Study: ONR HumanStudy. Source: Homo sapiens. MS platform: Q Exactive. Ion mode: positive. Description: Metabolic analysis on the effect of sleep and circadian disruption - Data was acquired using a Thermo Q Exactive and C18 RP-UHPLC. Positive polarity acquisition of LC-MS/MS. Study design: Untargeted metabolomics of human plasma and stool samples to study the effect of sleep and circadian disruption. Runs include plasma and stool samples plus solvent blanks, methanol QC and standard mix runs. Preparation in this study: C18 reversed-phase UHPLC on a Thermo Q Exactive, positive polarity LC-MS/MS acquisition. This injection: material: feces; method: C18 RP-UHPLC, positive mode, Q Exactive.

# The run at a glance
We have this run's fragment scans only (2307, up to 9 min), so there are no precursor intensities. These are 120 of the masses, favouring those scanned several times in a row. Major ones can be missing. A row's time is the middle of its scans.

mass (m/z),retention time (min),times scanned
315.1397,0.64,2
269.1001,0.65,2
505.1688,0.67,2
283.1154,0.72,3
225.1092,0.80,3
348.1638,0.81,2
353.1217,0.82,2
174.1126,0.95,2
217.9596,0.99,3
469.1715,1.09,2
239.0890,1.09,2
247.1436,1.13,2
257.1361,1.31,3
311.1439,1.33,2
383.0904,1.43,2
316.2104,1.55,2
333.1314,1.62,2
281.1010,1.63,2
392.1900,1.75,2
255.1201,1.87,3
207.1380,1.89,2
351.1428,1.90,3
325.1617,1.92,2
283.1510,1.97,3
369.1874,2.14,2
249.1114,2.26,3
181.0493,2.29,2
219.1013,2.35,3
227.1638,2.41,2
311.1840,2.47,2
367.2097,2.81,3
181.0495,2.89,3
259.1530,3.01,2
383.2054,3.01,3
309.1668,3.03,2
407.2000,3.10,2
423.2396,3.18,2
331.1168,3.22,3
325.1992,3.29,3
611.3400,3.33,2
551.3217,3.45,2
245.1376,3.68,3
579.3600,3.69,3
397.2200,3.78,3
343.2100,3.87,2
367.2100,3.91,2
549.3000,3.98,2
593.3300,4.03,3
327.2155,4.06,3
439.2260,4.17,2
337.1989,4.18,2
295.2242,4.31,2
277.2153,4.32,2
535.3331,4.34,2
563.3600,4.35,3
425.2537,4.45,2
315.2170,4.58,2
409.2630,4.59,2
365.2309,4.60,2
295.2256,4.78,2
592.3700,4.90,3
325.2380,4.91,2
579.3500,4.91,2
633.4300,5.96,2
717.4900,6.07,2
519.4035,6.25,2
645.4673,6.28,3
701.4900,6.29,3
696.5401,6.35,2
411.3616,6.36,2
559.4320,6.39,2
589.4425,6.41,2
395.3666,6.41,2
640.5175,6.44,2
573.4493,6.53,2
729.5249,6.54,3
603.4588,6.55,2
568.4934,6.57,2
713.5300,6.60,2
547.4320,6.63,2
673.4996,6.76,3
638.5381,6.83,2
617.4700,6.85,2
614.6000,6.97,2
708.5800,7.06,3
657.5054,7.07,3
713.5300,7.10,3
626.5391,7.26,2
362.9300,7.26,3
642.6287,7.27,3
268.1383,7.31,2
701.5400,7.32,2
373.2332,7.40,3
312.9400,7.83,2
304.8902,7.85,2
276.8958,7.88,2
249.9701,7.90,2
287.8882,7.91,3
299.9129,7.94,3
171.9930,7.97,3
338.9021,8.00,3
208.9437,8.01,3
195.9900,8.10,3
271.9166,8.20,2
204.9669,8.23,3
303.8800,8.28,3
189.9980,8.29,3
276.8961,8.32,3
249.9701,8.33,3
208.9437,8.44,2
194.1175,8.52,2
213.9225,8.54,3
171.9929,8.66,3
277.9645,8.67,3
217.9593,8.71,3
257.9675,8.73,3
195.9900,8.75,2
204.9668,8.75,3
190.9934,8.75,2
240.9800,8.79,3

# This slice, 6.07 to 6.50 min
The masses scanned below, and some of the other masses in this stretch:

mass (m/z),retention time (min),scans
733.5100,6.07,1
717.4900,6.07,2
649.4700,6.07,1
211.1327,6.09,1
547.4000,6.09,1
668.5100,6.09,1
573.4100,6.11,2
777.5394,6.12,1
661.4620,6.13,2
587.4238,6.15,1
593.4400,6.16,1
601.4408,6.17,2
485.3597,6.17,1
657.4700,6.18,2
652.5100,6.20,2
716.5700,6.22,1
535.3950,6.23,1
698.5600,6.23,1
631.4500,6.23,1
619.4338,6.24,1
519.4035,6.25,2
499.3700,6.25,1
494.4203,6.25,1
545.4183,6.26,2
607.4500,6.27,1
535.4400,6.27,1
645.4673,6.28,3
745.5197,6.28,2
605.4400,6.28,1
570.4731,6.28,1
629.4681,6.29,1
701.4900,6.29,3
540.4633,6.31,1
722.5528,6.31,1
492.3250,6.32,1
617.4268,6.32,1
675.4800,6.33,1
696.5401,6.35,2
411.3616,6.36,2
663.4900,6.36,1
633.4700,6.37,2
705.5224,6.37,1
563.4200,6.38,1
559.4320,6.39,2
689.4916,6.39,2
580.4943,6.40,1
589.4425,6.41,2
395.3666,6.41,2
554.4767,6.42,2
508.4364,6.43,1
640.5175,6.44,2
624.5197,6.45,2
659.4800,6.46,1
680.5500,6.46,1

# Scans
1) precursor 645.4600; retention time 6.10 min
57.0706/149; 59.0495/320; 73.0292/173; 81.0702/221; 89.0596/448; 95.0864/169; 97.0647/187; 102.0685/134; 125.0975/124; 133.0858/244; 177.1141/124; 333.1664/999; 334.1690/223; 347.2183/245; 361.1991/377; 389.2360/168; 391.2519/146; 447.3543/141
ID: By mass alone: 95.0864 C7H11+, 89.0596 C4H9O2+, 81.0702 C6H9+, 73.0292 C3H5O2+, 59.0495 C3H7O+, 57.0706 C4H9+. Often a marker: 89.0596 (polyethylene glycol unit); isomers are possible.

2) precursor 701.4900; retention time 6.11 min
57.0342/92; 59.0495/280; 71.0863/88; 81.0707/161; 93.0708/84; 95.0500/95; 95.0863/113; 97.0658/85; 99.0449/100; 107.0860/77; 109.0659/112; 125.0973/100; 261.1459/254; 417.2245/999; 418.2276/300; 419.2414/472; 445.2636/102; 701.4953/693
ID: By mass alone: 109.0659 C7H9O+, 107.0860 C8H11+, 99.0449 C5H7O2+, 97.0658 C6H9O+, 95.0863 C7H11+, 95.0500 C6H7O+, 93.0708 C7H9+, 81.0707 C6H9+, 71.0863 C5H11+, 59.0495 C3H7O+, 57.0342 C3H5O+.

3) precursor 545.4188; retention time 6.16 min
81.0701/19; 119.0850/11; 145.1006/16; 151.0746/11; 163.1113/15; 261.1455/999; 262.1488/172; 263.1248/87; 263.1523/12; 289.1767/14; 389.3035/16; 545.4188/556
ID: Ion formula probably C32H58NaO5+. Confidence 0.80.
Assigned peaks: 261.1455 C14H22NaO3+ | 263.1248 C13H20NaO4+ | 545.4188 C32H58NaO5+ (precursor)

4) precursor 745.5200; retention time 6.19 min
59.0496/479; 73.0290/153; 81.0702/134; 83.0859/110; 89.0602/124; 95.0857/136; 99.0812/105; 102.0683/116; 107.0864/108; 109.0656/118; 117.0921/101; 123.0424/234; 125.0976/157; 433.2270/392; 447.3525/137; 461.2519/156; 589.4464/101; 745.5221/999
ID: By mass alone: 117.0921 C6H13O2+, 109.0656 C7H9O+, 107.0864 C8H11+, 99.0812 C6H11O+, 95.0857 C7H11+, 89.0602 C4H9O2+, 83.0859 C6H11+, 81.0702 C6H9+, 73.0290 C3H5O2+, 59.0496 C3H7O+. Often a marker: 89.0602 (polyethylene glycol unit); isomers are possible.

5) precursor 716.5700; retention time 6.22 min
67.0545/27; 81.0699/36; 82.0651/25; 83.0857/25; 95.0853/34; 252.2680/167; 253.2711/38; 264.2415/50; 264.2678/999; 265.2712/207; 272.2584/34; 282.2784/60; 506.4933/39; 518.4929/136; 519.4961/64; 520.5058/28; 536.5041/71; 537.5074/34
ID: Probably HexCer 34:1;O3, C40H77NO9, as [M+H]+. Confidence 0.73.
Assigned peaks: 252.2680 C17H34N+ | 264.2678 C18H34N+ | 282.2784 C18H36NO+ | 518.4929 C34H64NO2+ | 536.5041 C34H66NO3+

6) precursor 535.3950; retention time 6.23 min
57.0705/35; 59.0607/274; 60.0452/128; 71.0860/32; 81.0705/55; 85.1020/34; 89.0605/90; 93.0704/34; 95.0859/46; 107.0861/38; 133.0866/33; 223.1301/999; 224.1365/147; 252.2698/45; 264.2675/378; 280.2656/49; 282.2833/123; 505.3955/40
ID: By mass alone: 89.0605 C4H9O2+, 81.0705 C6H9+, 60.0452 C2H6NO+, 59.0607 C2H7N2+.

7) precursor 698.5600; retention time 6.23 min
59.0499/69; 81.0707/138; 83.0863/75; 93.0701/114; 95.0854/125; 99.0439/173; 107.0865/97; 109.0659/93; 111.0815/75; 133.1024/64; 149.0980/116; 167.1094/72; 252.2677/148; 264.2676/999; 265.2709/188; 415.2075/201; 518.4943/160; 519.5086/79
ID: Ion formula probably C40H76NO8+. This ion alone may not settle the call. Confidence 0.78.
Assigned peaks: 59.0499 C3H7O+ | 81.0707 C6H9+ | 83.0863 C6H11+ | 93.0701 C7H9+ | 95.0854 C7H11+ | 99.0439 C5H7O2+ | 107.0865 C8H11+ | 109.0659 C7H9O+ | 111.0815 C7H11O+ | 133.1024 C10H13+ | 252.2677 C17H34N+ | 264.2676 C18H34N+ | 518.4943 C34H64NO2+

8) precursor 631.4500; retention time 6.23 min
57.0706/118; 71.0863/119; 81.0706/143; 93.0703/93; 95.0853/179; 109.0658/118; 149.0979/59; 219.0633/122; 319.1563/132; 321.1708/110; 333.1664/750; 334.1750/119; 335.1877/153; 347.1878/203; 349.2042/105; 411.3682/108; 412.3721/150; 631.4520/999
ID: By mass alone: 109.0658 C7H9O+, 95.0853 C7H11+, 93.0703 C7H9+, 81.0706 C6H9+, 71.0863 C5H11+, 57.0706 C4H9+.

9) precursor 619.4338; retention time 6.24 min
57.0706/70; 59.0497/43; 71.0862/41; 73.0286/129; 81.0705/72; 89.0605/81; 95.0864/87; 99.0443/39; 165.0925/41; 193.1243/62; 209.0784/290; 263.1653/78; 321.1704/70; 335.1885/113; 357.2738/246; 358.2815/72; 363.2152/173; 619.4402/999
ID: By mass alone: 95.0864 C7H11+, 89.0605 C4H9O2+, 81.0705 C6H9+, 73.0286 C3H5O2+, 71.0862 C5H11+, 59.0497 C3H7O+, 57.0706 C4H9+. Often a marker: 89.0605 (polyethylene glycol unit); isomers are possible.

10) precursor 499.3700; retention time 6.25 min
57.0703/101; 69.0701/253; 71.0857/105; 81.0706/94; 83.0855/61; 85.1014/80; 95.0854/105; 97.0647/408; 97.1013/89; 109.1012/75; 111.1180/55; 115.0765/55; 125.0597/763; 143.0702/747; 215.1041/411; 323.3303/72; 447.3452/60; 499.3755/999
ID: By mass alone: 115.0765 C6H11O2+, 111.1180 C8H15+, 109.1012 C8H13+, 97.1013 C7H13+, 95.0854 C7H11+, 85.1014 C6H13+, 83.0855 C6H11+, 81.0706 C6H9+, 71.0857 C5H11+, 69.0701 C5H9+, 57.0703 C4H9+.

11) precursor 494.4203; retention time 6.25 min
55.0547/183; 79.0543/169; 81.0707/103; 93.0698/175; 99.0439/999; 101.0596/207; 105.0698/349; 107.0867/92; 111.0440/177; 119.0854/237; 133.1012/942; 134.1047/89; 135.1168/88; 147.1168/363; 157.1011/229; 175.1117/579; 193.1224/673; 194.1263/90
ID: Ion C30H56NO4+, likely [M+NH4]+ of C30H52O4; structure open. Confidence 0.81.
Assigned peaks: 55.0547 C4H7+ | 79.0543 C6H7+ | 81.0707 C6H9+ | 93.0698 C7H9+ | 99.0439 C5H7O2+ | 101.0596 C5H9O2+ | 105.0698 C8H9+ | 107.0867 C8H11+ | 111.0440 C6H7O2+ | 119.0854 C9H11+ | 133.1012 C10H13+ | 135.1168 C10H15+ | 147.1168 C11H15+ | 157.1011 C12H13+ | 175.1117 C12H15O+ | 193.1224 C12H17O2+

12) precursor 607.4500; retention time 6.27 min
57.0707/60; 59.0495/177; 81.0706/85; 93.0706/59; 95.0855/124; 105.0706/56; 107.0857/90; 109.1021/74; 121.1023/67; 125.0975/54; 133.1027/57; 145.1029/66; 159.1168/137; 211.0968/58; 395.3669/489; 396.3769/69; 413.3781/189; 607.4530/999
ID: By mass alone: 159.1168 C12H15+, 109.1021 C8H13+, 107.0857 C8H11+, 105.0706 C8H9+, 95.0855 C7H11+, 93.0706 C7H9+, 81.0706 C6H9+, 59.0495 C3H7O+, 57.0707 C4H9+.

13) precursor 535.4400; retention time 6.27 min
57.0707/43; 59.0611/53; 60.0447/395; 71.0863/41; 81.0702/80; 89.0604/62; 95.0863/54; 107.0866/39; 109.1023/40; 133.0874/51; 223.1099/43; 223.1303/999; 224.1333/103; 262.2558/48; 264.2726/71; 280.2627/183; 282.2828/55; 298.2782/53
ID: By mass alone: 95.0863 C7H11+, 89.0604 C4H9O2+, 81.0702 C6H9+, 60.0447 C2H6NO+, 59.0611 C2H7N2+.

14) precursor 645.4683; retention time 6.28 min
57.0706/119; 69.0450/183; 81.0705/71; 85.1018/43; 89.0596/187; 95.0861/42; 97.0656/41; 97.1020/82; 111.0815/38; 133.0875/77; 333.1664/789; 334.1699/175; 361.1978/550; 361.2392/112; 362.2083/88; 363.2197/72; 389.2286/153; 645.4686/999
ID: By mass alone: 97.1020 C7H13+, 97.0656 C6H9O+, 95.0861 C7H11+, 89.0596 C4H9O2+, 85.1018 C6H13+, 81.0705 C6H9+, 69.0450 C3H5N2+, 57.0706 C4H9+. Often a marker: 89.0596 (polyethylene glycol unit); isomers are possible.

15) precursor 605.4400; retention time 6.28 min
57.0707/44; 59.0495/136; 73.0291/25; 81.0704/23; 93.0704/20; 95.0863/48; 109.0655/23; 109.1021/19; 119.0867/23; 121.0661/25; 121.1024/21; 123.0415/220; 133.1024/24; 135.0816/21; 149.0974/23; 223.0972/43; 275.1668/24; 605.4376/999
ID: Ion formula probably C36H61O7+. A better scan would help confirm this. Confidence 0.69.
Assigned peaks: 57.0707 C4H9+ | 59.0495 C3H7O+ | 73.0291 C3H5O2+ | 81.0704 C6H9+ | 93.0704 C7H9+ | 95.0863 C7H11+ | 109.0655 C7H9O+ | 109.1021 C8H13+ | 119.0867 C9H11+ | 121.0661 C8H9O+ | 133.1024 C10H13+ | 135.0816 C9H11O+ | 223.0972 C12H15O4+ | 605.4376 C36H61O7+ (precursor)

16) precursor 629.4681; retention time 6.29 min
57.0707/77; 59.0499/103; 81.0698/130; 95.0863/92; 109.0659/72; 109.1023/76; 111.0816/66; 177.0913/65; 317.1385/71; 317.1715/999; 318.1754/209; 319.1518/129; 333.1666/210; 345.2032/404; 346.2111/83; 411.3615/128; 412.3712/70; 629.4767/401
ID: By mass alone: 111.0816 C7H11O+, 109.1023 C8H13+, 109.0659 C7H9O+, 95.0863 C7H11+, 81.0698 C6H9+, 59.0499 C3H7O+, 57.0707 C4H9+.

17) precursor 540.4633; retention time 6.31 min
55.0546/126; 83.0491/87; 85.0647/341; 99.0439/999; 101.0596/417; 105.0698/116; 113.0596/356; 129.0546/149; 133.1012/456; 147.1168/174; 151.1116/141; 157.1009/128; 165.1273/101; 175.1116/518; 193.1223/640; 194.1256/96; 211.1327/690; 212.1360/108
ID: Ion formula probably C32H62NO5+. Confidence 0.58.
Assigned peaks: 55.0546 C4H7+ | 83.0491 C5H7O+ | 85.0647 C5H9O+ | 99.0439 C5H7O2+ | 101.0596 C5H9O2+ | 105.0698 C8H9+ | 113.0596 C6H9O2+ | 129.0546 C6H9O3+ | 133.1012 C10H13+ | 147.1168 C11H15+ | 151.1116 C10H15O+ | 157.1009 C12H13+ | 165.1273 C11H17O+ | 175.1116 C12H15O+ | 193.1223 C12H17O2+ | 211.1327 C12H19O3+

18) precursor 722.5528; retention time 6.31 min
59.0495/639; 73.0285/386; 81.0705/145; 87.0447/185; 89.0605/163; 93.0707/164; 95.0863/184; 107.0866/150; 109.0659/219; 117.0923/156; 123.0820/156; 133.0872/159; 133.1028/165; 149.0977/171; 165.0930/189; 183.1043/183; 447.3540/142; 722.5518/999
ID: Ion formula probably C42H76NO8+.
Assigned peaks: 59.0495 C3H7O+ | 73.0285 C3H5O2+ | 81.0705 C6H9+ | 87.0447 C4H7O2+ | 93.0707 C7H9+ | 95.0863 C7H11+ | 107.0866 C8H11+ | 109.0659 C7H9O+ | 722.5518 C42H76NO8+ (precursor)

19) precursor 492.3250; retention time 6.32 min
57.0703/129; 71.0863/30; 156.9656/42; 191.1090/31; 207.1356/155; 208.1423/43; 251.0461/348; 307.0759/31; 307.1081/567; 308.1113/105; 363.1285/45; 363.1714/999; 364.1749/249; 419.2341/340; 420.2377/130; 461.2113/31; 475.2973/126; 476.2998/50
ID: Ion formula probably C28H47NO4P+. This ion alone may not settle the call. Confidence 0.61.
Assigned peaks: 57.0703 C4H9+ | 251.0461 C12H12O4P+ | 307.1081 C16H20O4P+ | 363.1714 C20H28O4P+ | 419.2341 C24H36O4P+ (loss of C4H11N) | 475.2973 C28H44O4P+ (loss of NH3)

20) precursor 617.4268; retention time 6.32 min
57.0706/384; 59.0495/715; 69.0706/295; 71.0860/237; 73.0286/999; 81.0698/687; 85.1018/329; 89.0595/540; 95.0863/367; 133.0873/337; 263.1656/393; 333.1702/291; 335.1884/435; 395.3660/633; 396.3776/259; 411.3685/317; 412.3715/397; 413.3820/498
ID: By mass alone: 95.0863 C7H11+, 89.0595 C4H9O2+, 85.1018 C6H13+, 81.0698 C6H9+, 73.0286 C3H5O2+, 71.0860 C5H11+, 69.0706 C5H9+, 59.0495 C3H7O+, 57.0706 C4H9+. Often a marker: 89.0595 (polyethylene glycol unit); isomers are possible.

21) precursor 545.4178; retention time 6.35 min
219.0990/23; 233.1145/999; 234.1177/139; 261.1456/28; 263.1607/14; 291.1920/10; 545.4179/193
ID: Ion formula probably C32H58NaO5+. A better scan would help confirm this. Confidence 0.76.
Assigned peaks: 233.1145 C12H18NaO3+ | 545.4179 C32H58NaO5+ (precursor)

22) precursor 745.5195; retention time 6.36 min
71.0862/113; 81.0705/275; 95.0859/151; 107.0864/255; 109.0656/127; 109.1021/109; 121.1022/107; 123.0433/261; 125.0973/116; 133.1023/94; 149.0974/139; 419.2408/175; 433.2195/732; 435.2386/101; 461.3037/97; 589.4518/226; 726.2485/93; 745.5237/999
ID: By mass alone: 133.1023 C10H13+, 109.1021 C8H13+, 109.0656 C7H9O+, 107.0864 C8H11+, 95.0859 C7H11+, 81.0705 C6H9+, 71.0862 C5H11+.

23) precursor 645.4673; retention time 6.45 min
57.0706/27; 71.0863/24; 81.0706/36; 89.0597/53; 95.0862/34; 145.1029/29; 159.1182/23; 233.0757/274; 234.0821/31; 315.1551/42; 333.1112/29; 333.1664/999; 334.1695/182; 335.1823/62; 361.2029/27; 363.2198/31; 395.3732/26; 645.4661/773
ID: Ion formula probably C37H66NaO7+. Confidence 0.58.
Ranked candidates for C37H66O7 [M+Na]+: CCCCCCCCCCC(O)C1CCC(C2CC(O)C(C(O)CCCCCCCCCCCCC3=CC(C)OC3=O)O2)O1 (0.07) | CCCCCCCCCCCCCCC(O)C1CCC(C(O)CCCCCC(=O)CCCCC2CC(CC(C)=O)C(=O)O2)O1 (in silico) (0.04) | CCCCCCCCCCCCC(O)C1CCC(C(O)CC(O)CCCCCCCCCC(=O)CCC2=CC(C)OC2=O)O1 (0.04) | Uvarigrandin A, CCCCCCCCCCC(O)C1CCC(C2CCC(C(O)CCCCCCCCCC(O)CCC3=CC(C)OC3=O)O2)O1 (0.03) | something else (0.82)
Assigned peaks: 315.1551 C17H24NaO4+ | 645.4661 C37H66NaO7+ (precursor)

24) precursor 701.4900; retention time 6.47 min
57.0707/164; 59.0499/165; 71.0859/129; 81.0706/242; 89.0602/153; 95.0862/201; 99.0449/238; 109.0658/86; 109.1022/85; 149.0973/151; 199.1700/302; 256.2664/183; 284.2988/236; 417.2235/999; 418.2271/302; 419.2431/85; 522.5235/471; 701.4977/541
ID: By mass alone: 109.1022 C8H13+, 109.0658 C7H9O+, 99.0449 C5H7O2+, 95.0862 C7H11+, 89.0602 C4H9O2+, 81.0706 C6H9+, 71.0859 C5H11+, 59.0499 C3H7O+, 57.0707 C4H9+. Often a marker: 89.0602 (polyethylene glycol unit); isomers are possible.

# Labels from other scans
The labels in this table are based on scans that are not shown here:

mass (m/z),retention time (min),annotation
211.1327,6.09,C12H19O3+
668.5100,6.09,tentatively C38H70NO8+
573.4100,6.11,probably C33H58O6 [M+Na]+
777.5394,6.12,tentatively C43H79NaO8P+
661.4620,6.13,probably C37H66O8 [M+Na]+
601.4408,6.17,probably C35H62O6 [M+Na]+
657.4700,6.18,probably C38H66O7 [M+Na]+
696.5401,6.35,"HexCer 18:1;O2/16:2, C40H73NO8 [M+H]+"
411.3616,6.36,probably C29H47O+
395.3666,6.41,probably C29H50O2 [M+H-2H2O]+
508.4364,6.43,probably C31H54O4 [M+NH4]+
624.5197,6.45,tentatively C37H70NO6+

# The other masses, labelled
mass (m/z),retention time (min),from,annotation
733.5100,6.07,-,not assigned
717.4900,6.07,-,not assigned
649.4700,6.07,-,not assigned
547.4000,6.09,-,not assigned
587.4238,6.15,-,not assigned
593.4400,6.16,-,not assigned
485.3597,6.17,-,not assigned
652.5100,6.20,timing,probably [M+NH4]+ of the molecule that gives 657.4700 (C38H66O7)
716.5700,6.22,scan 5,"likely HexCer 34:1;O3, C40H77NO9 [M+H]+"
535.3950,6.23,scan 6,not assigned
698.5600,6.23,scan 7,tentatively C40H76NO8+
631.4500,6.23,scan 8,not assigned
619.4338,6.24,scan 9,not assigned
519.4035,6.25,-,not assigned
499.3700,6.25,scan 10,not assigned
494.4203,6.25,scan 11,probably C30H52O4 [M+NH4]+
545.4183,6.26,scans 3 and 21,tentatively C32H58NaO5+
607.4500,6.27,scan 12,not assigned
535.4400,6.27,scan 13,not assigned
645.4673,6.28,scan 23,tentatively C37H66NaO7+
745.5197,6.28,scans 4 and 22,not assigned
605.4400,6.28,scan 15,tentatively C36H61O7+
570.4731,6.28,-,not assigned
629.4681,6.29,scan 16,not assigned
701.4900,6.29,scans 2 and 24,not assigned
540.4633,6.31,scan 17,tentatively C32H62NO5+
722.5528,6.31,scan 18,tentatively C42H76NO8+
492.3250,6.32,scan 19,tentatively C28H47NO4P+
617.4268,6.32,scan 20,not assigned
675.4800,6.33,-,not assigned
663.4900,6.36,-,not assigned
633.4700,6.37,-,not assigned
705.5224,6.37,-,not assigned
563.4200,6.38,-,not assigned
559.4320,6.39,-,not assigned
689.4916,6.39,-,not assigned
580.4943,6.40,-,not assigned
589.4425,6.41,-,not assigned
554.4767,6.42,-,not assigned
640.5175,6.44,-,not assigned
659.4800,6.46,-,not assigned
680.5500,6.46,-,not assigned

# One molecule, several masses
- At 6.18 min, 2 masses probably come from one molecule, C38H66O7: 657.4700 [M+Na]+ and 652.5100 [M+NH4]+.